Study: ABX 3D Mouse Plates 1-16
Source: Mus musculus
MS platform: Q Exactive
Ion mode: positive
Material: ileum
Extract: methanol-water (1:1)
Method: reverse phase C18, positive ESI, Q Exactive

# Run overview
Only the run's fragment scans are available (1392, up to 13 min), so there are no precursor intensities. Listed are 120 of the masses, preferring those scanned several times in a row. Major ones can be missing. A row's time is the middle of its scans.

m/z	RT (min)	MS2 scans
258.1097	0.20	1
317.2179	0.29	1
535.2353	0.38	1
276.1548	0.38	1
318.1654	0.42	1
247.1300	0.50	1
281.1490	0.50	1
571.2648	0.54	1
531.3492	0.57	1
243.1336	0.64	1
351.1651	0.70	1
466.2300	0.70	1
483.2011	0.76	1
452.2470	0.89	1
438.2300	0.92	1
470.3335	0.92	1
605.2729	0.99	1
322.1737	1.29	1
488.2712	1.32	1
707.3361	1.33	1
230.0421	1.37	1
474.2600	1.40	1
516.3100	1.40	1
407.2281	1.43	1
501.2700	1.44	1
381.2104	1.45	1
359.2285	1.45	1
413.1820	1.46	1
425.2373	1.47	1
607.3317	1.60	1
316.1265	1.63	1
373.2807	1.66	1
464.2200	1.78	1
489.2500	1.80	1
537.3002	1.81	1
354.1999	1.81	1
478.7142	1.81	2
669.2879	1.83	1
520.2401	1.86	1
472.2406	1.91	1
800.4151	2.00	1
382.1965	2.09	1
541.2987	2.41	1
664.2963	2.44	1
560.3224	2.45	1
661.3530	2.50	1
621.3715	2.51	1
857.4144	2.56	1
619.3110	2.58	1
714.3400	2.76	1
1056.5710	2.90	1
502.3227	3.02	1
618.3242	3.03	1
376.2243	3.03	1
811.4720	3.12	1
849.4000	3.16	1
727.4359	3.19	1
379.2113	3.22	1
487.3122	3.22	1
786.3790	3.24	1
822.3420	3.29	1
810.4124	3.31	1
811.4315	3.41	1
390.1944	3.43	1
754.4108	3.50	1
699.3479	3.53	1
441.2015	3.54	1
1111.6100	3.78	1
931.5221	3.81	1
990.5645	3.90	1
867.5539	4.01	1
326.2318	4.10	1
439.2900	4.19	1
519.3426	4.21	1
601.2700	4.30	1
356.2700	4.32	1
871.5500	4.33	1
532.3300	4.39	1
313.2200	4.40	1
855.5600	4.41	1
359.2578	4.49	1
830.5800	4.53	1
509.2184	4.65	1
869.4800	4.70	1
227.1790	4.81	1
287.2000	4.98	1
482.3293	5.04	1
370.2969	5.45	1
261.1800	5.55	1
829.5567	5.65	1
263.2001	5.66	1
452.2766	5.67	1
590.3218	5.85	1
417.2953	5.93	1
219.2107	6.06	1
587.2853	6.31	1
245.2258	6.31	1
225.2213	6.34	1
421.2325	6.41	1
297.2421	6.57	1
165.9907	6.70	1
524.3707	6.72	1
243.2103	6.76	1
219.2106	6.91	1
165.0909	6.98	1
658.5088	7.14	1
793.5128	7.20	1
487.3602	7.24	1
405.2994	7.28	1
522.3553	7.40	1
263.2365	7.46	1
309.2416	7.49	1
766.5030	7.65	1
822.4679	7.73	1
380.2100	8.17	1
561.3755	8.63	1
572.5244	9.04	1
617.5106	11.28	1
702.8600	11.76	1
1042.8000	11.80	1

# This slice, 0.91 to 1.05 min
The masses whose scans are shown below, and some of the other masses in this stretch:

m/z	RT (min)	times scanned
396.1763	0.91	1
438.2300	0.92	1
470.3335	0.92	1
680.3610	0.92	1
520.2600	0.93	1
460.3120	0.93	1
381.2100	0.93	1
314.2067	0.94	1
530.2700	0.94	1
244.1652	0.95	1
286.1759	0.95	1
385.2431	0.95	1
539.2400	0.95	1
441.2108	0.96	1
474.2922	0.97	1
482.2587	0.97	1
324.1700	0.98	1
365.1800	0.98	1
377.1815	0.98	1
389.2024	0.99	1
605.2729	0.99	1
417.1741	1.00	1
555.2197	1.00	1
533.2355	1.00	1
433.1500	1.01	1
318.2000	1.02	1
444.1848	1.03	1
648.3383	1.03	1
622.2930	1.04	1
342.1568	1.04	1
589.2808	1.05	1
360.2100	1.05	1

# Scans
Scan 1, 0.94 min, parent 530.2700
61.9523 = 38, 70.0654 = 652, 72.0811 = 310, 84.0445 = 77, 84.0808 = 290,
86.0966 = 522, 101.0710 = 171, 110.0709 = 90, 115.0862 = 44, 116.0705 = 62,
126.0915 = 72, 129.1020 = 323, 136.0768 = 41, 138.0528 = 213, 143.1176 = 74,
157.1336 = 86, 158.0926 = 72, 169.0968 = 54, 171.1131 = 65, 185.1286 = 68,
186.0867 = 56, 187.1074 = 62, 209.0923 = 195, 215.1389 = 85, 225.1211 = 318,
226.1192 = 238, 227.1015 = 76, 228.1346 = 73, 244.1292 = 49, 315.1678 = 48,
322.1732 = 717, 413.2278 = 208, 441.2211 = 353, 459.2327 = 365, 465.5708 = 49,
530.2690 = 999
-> Likely formula C23H37N7O6 ([M+Na]+, ion C23H37N7NaO6+).
Structure candidates for C23H37N7O6 [M+Na]+, most likely first:
- CC(C)CC(NC(=O)C(C)N)C(=O)N1CCCC1C(=O)NC(Cc1c[nH]cn1)C(=O)NC(C)C(=O)O, p=7%
- CCC(C)C(N)C(=O)NC(C)C(=O)N1CCCC1C(=O)NC(Cc1cnc[nH]1)C(=O)NC(C)C(=O)O (in silico), p=4%
- CCC(C)C(NC(=O)C1CCCN1C(=O)C(C)NC(=O)C(N)Cc1cnc[nH]1)C(=O)NC(C)C(=O)O (in silico), p=3%
- other, p=86%
Peak assignments:
- 530.2690 precursor
- 459.2327 C20H32N6NaO5+
- 441.2211 C20H30N6NaO4+
- 413.2278 C19H30N6NaO3+
- 315.1678 C16H24N2NaO3+
- 244.1292 C10H18N3O4+
- 228.1346 C10H18N3O3+
- 227.1015 C9H12N6Na+
- 226.1192 C10H16N3O3+
- 225.1211 C9H18N2NaO3+
- 215.1389 C10H19N2O3+
- 209.0923 C10H13N2O3+
- 187.1074 C8H15N2O3+
- 186.0867 C7H12N3O3+
- 185.1286 C9H17N2O2+
- 171.1131 C8H15N2O2+
- 169.0968 C8H13N2O2+
- 158.0926 C6H12N3O2+
- 157.1336 C8H17N2O+
- 143.1176 C7H15N2O+
- 126.0915 C7H12NO+
- 116.0705 C5H10NO2+
- 115.0862 C5H11N2O+
- 110.0709 C5H8N3+
- 101.0710 C4H9N2O+
- 86.0966 C5H12N+
- 84.0808 C5H10N+
- 84.0445 C4H6NO+
- 72.0811 C4H10N+
- 70.0654 C4H8N+

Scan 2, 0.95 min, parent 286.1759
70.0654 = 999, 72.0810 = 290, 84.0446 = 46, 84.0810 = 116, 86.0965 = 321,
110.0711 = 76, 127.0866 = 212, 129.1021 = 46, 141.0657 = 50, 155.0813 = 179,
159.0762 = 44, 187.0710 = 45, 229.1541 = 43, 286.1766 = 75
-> Likely formula C13H23N3O4 ([M+H]+, ion C13H24N3O4+).
Structure candidates for C13H23N3O4 [M+H]+, most likely first:
- Gly-Pro-Ile, CCC(C)C(NC(=O)C1CCCN1C(=O)CN)C(=O)O, p=16%
- Gly-Pro-Leu, CC(C)CC(NC(=O)C1CCCN1C(=O)CN)C(=O)O, p=10%
- other, p=74%
Peak assignments:
- 286.1766 precursor
- 229.1541 C11H21N2O3+
- 187.0710 C7H11N2O4+
- 159.0762 C6H11N2O3+
- 155.0813 C7H11N2O2+
- 141.0657 C6H9N2O2+
- 127.0866 C6H11N2O+
- 110.0711 C5H8N3+
- 86.0965 C5H12N+
- 84.0810 C5H10N+
- 84.0446 C4H6NO+
- 72.0810 C4H10N+
- 70.0654 C4H8N+

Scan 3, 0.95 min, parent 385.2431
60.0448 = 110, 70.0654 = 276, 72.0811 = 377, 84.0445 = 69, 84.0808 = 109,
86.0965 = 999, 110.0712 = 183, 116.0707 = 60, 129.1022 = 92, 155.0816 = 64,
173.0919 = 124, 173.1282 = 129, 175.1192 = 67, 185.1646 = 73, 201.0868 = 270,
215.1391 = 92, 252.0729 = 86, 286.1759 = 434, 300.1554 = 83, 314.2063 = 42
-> Best ion formula, uncertain: C18H33N4O5+. This ion alone may not settle the call.
Peak assignments:
- 314.2063 C15H28N3O4+
- 300.1554 C13H22N3O5+
- 286.1759 C13H24N3O4+
- 215.1391 C10H19N2O3+
- 201.0868 C8H13N2O4+
- 185.1646 C10H21N2O+
- 175.1192 C6H15N4O2+
- 173.1282 C8H17N2O2+
- 173.0919 C7H13N2O3+
- 155.0816 C7H11N2O2+
- 116.0707 C5H10NO2+
- 110.0712 C5H8N3+
- 86.0965 C5H12N+
- 84.0808 C5H10N+
- 84.0445 C4H6NO+
- 72.0811 C4H10N+
- 70.0654 C4H8N+
- 60.0448 C2H6NO+

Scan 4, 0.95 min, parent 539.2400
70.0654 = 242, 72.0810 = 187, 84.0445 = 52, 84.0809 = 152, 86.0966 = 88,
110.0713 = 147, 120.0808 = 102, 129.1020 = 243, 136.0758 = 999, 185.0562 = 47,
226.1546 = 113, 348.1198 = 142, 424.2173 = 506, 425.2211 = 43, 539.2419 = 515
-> Fragments with one fitting formula: 136.0758 C8H10NO+, 120.0808 C8H10N+, 110.0713 C5H8N3+, 86.0966 C5H12N+, 84.0809 C5H10N+, 84.0445 C4H6NO+, 72.0810 C4H10N+, 70.0654 C4H8N+. Possible markers: 136.0758 (tyrosine immonium), 84.0809 (lysine or pipecolate immonium), 70.0654 (proline immonium). No confident formula. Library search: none.

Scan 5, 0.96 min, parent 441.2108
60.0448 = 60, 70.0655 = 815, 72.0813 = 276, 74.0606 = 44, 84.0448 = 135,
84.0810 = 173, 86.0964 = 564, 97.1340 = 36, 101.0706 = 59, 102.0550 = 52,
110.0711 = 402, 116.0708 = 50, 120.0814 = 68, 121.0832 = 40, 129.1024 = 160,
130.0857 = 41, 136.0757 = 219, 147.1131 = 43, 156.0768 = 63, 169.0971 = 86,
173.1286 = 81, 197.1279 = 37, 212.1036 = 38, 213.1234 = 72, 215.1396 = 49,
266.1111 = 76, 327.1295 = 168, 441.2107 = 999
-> Best ion formula, uncertain: C18H34KN4O6+. This ion alone may not settle the call.
Peak assignments:
- 441.2107 precursor
- 215.1396 C10H19N2O3+
- 213.1234 C10H17N2O3+
- 212.1036 C9H14N3O3+
- 197.1279 C10H17N2O2+
- 173.1286 C8H17N2O2+
- 169.0971 C8H13N2O2+
- 156.0768 C6H10N3O2+
- 147.1131 C6H15N2O2+
- 136.0757 C8H10NO+
- 130.0857 C6H12NO2+
- 120.0814 C8H10N+
- 116.0708 C5H10NO2+
- 110.0711 C5H8N3+
- 102.0550 C4H8NO2+
- 101.0706 C4H9N2O+
- 86.0964 C5H12N+
- 84.0810 C5H10N+
- 84.0448 C4H6NO+
- 74.0606 C3H8NO+
- 72.0813 C4H10N+
- 70.0655 C4H8N+
- 60.0448 C2H6NO+

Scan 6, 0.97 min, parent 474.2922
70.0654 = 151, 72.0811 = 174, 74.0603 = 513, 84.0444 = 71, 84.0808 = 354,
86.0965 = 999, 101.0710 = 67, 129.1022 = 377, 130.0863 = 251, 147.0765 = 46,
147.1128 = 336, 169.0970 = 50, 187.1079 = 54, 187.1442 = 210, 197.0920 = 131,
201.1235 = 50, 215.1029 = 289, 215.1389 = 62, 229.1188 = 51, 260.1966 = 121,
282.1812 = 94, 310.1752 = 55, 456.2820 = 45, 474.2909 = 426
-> Likely formula C21H39N5O7 ([M+H]+, ion C21H40N5O7+).
Peak assignments:
- 474.2909 precursor
- 456.2820 C21H38N5O6+
- 310.1752 C15H24N3O4+
- 282.1812 C14H24N3O3+
- 260.1966 C12H26N3O3+
- 229.1188 C10H17N2O4+
- 215.1389 C10H19N2O3+
- 215.1029 C9H15N2O4+
- 201.1235 C9H17N2O3+
- 197.0920 C9H13N2O3+
- 187.1442 C9H19N2O2+
- 187.1079 C8H15N2O3+
- 169.0970 C8H13N2O2+
- 147.1128 C6H15N2O2+
- 147.0765 C5H11N2O3+
- 130.0863 C6H12NO2+
- 101.0710 C4H9N2O+
- 86.0965 C5H12N+
- 84.0808 C5H10N+
- 84.0444 C4H6NO+
- 74.0603 C3H8NO+
- 72.0811 C4H10N+
- 70.0654 C4H8N+

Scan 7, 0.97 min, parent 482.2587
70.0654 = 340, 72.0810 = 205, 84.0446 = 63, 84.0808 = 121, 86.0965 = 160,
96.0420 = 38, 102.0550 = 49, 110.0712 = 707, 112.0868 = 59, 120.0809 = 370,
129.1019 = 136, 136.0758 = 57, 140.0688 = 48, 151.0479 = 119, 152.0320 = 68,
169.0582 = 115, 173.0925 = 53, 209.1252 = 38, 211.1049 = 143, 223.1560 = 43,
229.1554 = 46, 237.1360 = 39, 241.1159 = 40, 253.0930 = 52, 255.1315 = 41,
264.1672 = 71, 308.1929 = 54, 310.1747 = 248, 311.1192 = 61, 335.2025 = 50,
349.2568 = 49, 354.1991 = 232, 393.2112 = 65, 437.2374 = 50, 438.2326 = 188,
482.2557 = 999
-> Best ion formula, uncertain: C20H37N5NaO7+.
Peak assignments:
- 482.2557 precursor
- 438.2326 C18H33N5NaO6+
- 437.2374 C19H34N4NaO6+
- 393.2112 C17H30N4NaO5+
- 349.2568 C17H34N4NaO2+
- 308.1929 C11H26N5O5+
- 255.1315 C10H20N2NaO4+
- 253.0930 C10H13N4O4+
- 241.1159 C9H18N2NaO4+
- 223.1560 C11H19N4O+
- 211.1049 C8H16N2NaO3+
- 173.0925 C7H13N2O3+
- 169.0582 C5H10N2NaO3+
- 152.0320 C5H7NNaO3+
- 151.0479 C5H8N2NaO2+
- 140.0688 C5H11NNaO2+
- 136.0758 C8H10NO+
- 120.0809 C8H10N+
- 112.0868 C5H10N3+
- 110.0712 C5H8N3+
- 102.0550 C4H8NO2+
- 96.0420 C3H7NNaO+
- 86.0965 C5H12N+
- 84.0808 C5H10N+
- 84.0446 C4H6NO+
- 72.0810 C4H10N+
- 70.0654 C4H8N+

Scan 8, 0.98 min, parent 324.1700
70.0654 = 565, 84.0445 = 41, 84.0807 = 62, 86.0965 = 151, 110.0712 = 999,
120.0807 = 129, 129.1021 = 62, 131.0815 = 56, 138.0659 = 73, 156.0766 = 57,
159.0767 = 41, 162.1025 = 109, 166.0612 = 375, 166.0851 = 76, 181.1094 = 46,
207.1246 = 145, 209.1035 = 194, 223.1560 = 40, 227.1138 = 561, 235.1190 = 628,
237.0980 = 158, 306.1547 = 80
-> Fragments with one fitting formula: 162.1025 C9H12N3+, 156.0766 C6H10N3O2+, 138.0659 C6H8N3O+, 131.0815 C5H11N2O2+, 120.0807 C8H10N+, 110.0712 C5H8N3+, 86.0965 C5H12N+, 84.0807 C5H10N+, 70.0654 C4H8N+. Possible markers: 110.0712 (histidine immonium), 86.0965 (leucine or isoleucine immonium), 70.0654 (proline immonium). No confident formula. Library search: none.

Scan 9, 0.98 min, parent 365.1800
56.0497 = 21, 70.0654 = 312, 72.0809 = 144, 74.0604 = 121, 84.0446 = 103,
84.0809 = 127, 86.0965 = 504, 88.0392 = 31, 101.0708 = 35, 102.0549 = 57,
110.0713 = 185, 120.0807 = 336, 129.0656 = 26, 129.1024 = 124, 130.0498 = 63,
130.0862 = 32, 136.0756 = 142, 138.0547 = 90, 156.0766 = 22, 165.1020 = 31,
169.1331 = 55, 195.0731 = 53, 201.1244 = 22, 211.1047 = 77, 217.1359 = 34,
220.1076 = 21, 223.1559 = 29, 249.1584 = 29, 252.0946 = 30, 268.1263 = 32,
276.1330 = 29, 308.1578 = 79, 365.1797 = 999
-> Fragments with one fitting formula: 165.1020 C9H13N2O+, 138.0547 C7H8NO2+, 136.0756 C8H10NO+, 130.0862 C6H12NO2+, 130.0498 C5H8NO3+, 129.0656 C5H9N2O2+, 120.0807 C8H10N+, 110.0713 C5H8N3+, 102.0549 C4H8NO2+, 101.0708 C4H9N2O+, 88.0392 C3H6NO2+, 86.0965 C5H12N+, 84.0809 C5H10N+, 84.0446 C4H6NO+, 74.0604 C3H8NO+, 72.0809 C4H10N+, 70.0654 C4H8N+. Possible markers: 136.0756 (tyrosine immonium), 120.0807 (phenylalanine immonium), 110.0713 (histidine immonium). No confident formula. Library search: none.

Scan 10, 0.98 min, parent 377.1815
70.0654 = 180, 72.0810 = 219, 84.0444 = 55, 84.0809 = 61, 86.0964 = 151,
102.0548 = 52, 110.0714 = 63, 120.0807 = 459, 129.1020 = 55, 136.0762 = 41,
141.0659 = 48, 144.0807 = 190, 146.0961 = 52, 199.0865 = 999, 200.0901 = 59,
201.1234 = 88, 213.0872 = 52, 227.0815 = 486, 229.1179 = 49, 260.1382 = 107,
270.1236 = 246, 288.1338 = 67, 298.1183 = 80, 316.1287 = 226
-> Composition C18H25N4O5+; not identified further. This ion alone may not settle the call.
Peak assignments:
- 316.1287 C16H18N3O4+
- 298.1183 C16H16N3O3+
- 288.1338 C15H18N3O3+
- 270.1236 C15H16N3O2+
- 229.1179 C10H17N2O4+
- 227.0815 C13H11N2O2+
- 213.0872 C9H13N2O4+
- 201.1234 C9H17N2O3+
- 199.0865 C12H11N2O+
- 146.0961 C10H12N+
- 144.0807 C10H10N+
- 141.0659 C6H9N2O2+
- 136.0762 C8H10NO+
- 120.0807 C8H10N+
- 110.0714 C5H8N3+
- 102.0548 C4H8NO2+
- 86.0964 C5H12N+
- 84.0809 C5H10N+
- 84.0444 C4H6NO+
- 72.0810 C4H10N+
- 70.0654 C4H8N+

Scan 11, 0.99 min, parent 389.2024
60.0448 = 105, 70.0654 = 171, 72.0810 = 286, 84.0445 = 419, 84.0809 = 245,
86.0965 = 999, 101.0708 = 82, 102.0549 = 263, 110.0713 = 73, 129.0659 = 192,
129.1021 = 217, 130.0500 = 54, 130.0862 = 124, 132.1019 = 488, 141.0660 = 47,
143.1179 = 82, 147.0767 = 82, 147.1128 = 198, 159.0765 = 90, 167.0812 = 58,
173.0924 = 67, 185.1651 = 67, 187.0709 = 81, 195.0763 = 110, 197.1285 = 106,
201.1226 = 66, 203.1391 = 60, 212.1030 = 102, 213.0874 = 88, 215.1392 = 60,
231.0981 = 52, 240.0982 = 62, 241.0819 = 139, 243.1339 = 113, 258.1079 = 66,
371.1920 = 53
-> Likely formula C16H28N4O7 ([M+H]+, ion C16H29N4O7+).
Structure candidates for C16H28N4O7 [M+H]+, most likely first:
- Gln-Glu-Ile, CCC(C)C(NC(=O)C(CCC(=O)O)NC(=O)C(N)CCC(N)=O)C(=O)O, p=6%
- Glu-Gln-Ile, CCC(C)C(NC(=O)C(CCC(N)=O)NC(=O)C(N)CCC(=O)O)C(=O)O, p=4%
- other, p=90%
Peak assignments:
- 371.1920 C16H27N4O6+
- 258.1079 C10H16N3O5+
- 243.1339 C11H19N2O4+
- 241.0819 C10H13N2O5+
- 240.0982 C10H14N3O4+
- 231.0981 C9H15N2O5+
- 215.1392 C10H19N2O3+
- 213.0874 C9H13N2O4+
- 212.1030 C9H14N3O3+
- 203.1391 C9H19N2O3+
- 201.1226 C9H17N2O3+
- 197.1285 C10H17N2O2+
- 195.0763 C9H11N2O3+
- 187.0709 C7H11N2O4+
- 185.1651 C10H21N2O+
- 173.0924 C7H13N2O3+
- 167.0812 C8H11N2O2+
- 159.0765 C6H11N2O3+
- 147.1128 C6H15N2O2+
- 147.0767 C5H11N2O3+
- 143.1179 C7H15N2O+
- 141.0660 C6H9N2O2+
- 132.1019 C6H14NO2+
- 130.0862 C6H12NO2+
- 130.0500 C5H8NO3+
- 129.0659 C5H9N2O2+
- 110.0713 C5H8N3+
- 102.0549 C4H8NO2+
- 101.0708 C4H9N2O+
- 86.0965 C5H12N+
- 84.0809 C5H10N+
- 84.0445 C4H6NO+
- 72.0810 C4H10N+
- 70.0654 C4H8N+
- 60.0448 C2H6NO+

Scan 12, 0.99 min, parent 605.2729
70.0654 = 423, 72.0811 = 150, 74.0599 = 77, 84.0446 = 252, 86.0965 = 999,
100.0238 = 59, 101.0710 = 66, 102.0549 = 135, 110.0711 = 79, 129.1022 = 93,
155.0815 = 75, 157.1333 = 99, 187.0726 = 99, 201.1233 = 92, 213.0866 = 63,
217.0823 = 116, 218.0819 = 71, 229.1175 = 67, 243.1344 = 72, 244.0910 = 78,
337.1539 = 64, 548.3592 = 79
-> Fragments with one fitting formula: 157.1333 C8H17N2O+, 155.0815 C7H11N2O2+, 110.0711 C5H8N3+, 102.0549 C4H8NO2+, 101.0710 C4H9N2O+, 86.0965 C5H12N+, 84.0446 C4H6NO+, 74.0599 C3H8NO+, 72.0811 C4H10N+, 70.0654 C4H8N+. Possible markers: 86.0965 (leucine or isoleucine immonium), 84.0446 (glutamate or glutamine fragment), 70.0654 (proline immonium). No confident formula. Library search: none.

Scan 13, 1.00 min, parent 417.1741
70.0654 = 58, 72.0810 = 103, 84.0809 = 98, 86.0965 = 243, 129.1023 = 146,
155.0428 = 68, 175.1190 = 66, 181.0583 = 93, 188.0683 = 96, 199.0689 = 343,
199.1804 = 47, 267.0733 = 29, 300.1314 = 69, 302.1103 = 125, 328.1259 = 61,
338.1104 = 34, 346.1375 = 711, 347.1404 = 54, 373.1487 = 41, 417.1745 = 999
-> Likely formula C18H26N4O6 ([M+Na]+, ion C18H26N4NaO6+). Class: Polypeptides.
Peak assignments:
- 417.1745 precursor
- 373.1487 C16H22N4NaO5+
- 346.1375 C15H21N3NaO5+
- 328.1259 C15H19N3NaO4+
- 302.1103 C13H17N3NaO4+
- 300.1314 C14H19N3NaO3+
- 199.1804 C11H23N2O+
- 199.0689 C6H12N2NaO4+
- 188.0683 C9H11NNaO2+
- 181.0583 C6H10N2NaO3+
- 175.1190 C6H15N4O2+
- 155.0428 C4H8N2NaO3+
- 86.0965 C5H12N+
- 84.0809 C5H10N+
- 72.0810 C4H10N+
- 70.0654 C4H8N+

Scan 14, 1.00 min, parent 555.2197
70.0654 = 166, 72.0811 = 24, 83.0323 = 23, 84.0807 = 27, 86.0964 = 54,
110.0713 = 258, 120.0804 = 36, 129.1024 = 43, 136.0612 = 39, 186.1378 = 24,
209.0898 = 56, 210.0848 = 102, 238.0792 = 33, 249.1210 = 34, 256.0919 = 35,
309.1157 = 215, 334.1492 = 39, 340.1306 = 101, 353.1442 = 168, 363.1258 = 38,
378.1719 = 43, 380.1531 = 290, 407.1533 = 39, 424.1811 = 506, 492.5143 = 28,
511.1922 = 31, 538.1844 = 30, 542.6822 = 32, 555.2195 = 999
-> Likely formula C21H36N6O8S ([M+Na]+, ion C21H36N6NaO8S+).
Structure candidates for C21H36N6O8S [M+Na]+, most likely first:
- CSCCC(NC(=O)C(C)NC(=O)C1CCCN1C(=O)C(NC(=O)C(N)CC(N)=O)C(C)O)C(=O)O (in silico), p=14%
- other, p=86%
Peak assignments:
- 555.2195 precursor
- 407.1533 C16H24N4NaO7+
- 340.1306 C13H23N3NaO4S+
- 249.1210 C11H18N2NaO3+
- 210.0848 C7H13N3NaO3+
- 209.0898 C8H14N2NaO3+
- 120.0804 C8H10N+
- 110.0713 C5H8N3+
- 86.0964 C5H12N+
- 84.0807 C5H10N+
- 72.0811 C4H10N+
- 70.0654 C4H8N+

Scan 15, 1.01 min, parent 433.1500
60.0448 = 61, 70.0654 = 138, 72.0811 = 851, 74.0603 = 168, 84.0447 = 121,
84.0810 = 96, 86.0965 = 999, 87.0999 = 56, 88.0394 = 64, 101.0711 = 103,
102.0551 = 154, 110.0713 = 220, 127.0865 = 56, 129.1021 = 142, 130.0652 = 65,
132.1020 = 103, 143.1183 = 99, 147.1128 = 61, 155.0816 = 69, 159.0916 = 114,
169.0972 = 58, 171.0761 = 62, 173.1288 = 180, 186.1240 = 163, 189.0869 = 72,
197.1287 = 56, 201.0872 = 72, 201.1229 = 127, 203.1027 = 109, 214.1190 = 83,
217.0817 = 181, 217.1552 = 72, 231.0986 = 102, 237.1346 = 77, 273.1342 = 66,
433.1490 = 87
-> Fragments with one fitting formula: 173.1288 C8H17N2O2+, 171.0761 C7H11N2O3+, 169.0972 C8H13N2O2+, 159.0916 C10H11N2+, 155.0816 C7H11N2O2+, 147.1128 C6H15N2O2+, 143.1183 C7H15N2O+, 132.1020 C6H14NO2+, 130.0652 C9H8N+, 127.0865 C6H11N2O+, 110.0713 C5H8N3+, 102.0551 C4H8NO2+, 101.0711 C4H9N2O+, 88.0394 C3H6NO2+, 86.0965 C5H12N+, 84.0810 C5H10N+, 84.0447 C4H6NO+, 74.0603 C3H8NO+, 72.0811 C4H10N+, 70.0654 C4H8N+, 60.0448 C2H6NO+. Possible markers: 110.0713 (histidine immonium), 86.0965 (leucine or isoleucine immonium). Ranked ion formulas (unconfirmed): C23H21N4O5+ 0.44. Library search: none.

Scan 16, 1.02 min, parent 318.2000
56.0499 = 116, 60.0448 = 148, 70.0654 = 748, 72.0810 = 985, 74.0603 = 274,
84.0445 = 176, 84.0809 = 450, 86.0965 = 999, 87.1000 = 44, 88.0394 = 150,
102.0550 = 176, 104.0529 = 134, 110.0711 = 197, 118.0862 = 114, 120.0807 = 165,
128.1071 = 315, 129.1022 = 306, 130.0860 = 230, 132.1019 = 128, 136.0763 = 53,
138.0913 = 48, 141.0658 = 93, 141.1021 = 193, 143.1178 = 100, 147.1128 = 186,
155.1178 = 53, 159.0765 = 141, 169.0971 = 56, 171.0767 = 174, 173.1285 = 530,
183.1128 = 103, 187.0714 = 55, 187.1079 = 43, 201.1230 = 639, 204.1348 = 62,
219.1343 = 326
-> Fragments with one fitting formula: 147.1128 C6H15N2O2+, 132.1019 C6H14NO2+, 120.0807 C8H10N+, 118.0862 C5H12NO2+, 110.0711 C5H8N3+, 102.0550 C4H8NO2+, 88.0394 C3H6NO2+, 86.0965 C5H12N+, 84.0809 C5H10N+, 84.0445 C4H6NO+, 74.0603 C3H8NO+, 72.0810 C4H10N+, 70.0654 C4H8N+, 60.0448 C2H6NO+, 56.0499 C3H6N+. Possible markers: 120.0807 (phenylalanine immonium), 110.0711 (histidine immonium), 86.0965 (leucine or isoleucine immonium). No confident formula. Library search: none.

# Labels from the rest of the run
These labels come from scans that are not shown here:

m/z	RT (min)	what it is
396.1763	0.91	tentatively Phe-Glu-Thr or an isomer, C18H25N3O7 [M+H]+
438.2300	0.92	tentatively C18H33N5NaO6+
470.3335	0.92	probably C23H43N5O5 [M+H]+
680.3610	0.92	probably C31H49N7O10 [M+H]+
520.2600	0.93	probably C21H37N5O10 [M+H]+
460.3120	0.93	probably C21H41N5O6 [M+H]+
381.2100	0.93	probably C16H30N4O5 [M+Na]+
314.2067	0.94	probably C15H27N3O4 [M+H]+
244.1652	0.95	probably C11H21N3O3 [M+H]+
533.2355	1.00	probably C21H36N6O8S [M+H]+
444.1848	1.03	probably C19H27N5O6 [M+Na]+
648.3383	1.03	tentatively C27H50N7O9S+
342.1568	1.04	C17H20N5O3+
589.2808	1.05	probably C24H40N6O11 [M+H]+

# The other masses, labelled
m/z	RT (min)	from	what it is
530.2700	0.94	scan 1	probably C23H37N7O6 [M+Na]+
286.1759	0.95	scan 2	probably C13H23N3O4 [M+H]+
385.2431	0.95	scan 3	tentatively C18H33N4O5+
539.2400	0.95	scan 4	unknown
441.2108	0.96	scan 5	tentatively C18H34KN4O6+
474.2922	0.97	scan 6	probably C21H39N5O7 [M+H]+
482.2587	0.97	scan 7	tentatively C20H37N5NaO7+
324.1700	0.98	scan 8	unknown
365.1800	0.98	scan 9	unknown
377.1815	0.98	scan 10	probably C18H25N4O5+
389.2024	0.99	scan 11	probably C16H28N4O7 [M+H]+
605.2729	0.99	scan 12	unknown
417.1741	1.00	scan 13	probably C18H26N4O6 [M+Na]+
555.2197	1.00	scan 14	probably C21H36N6O8S [M+Na]+
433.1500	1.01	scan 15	unknown
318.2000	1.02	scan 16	unknown
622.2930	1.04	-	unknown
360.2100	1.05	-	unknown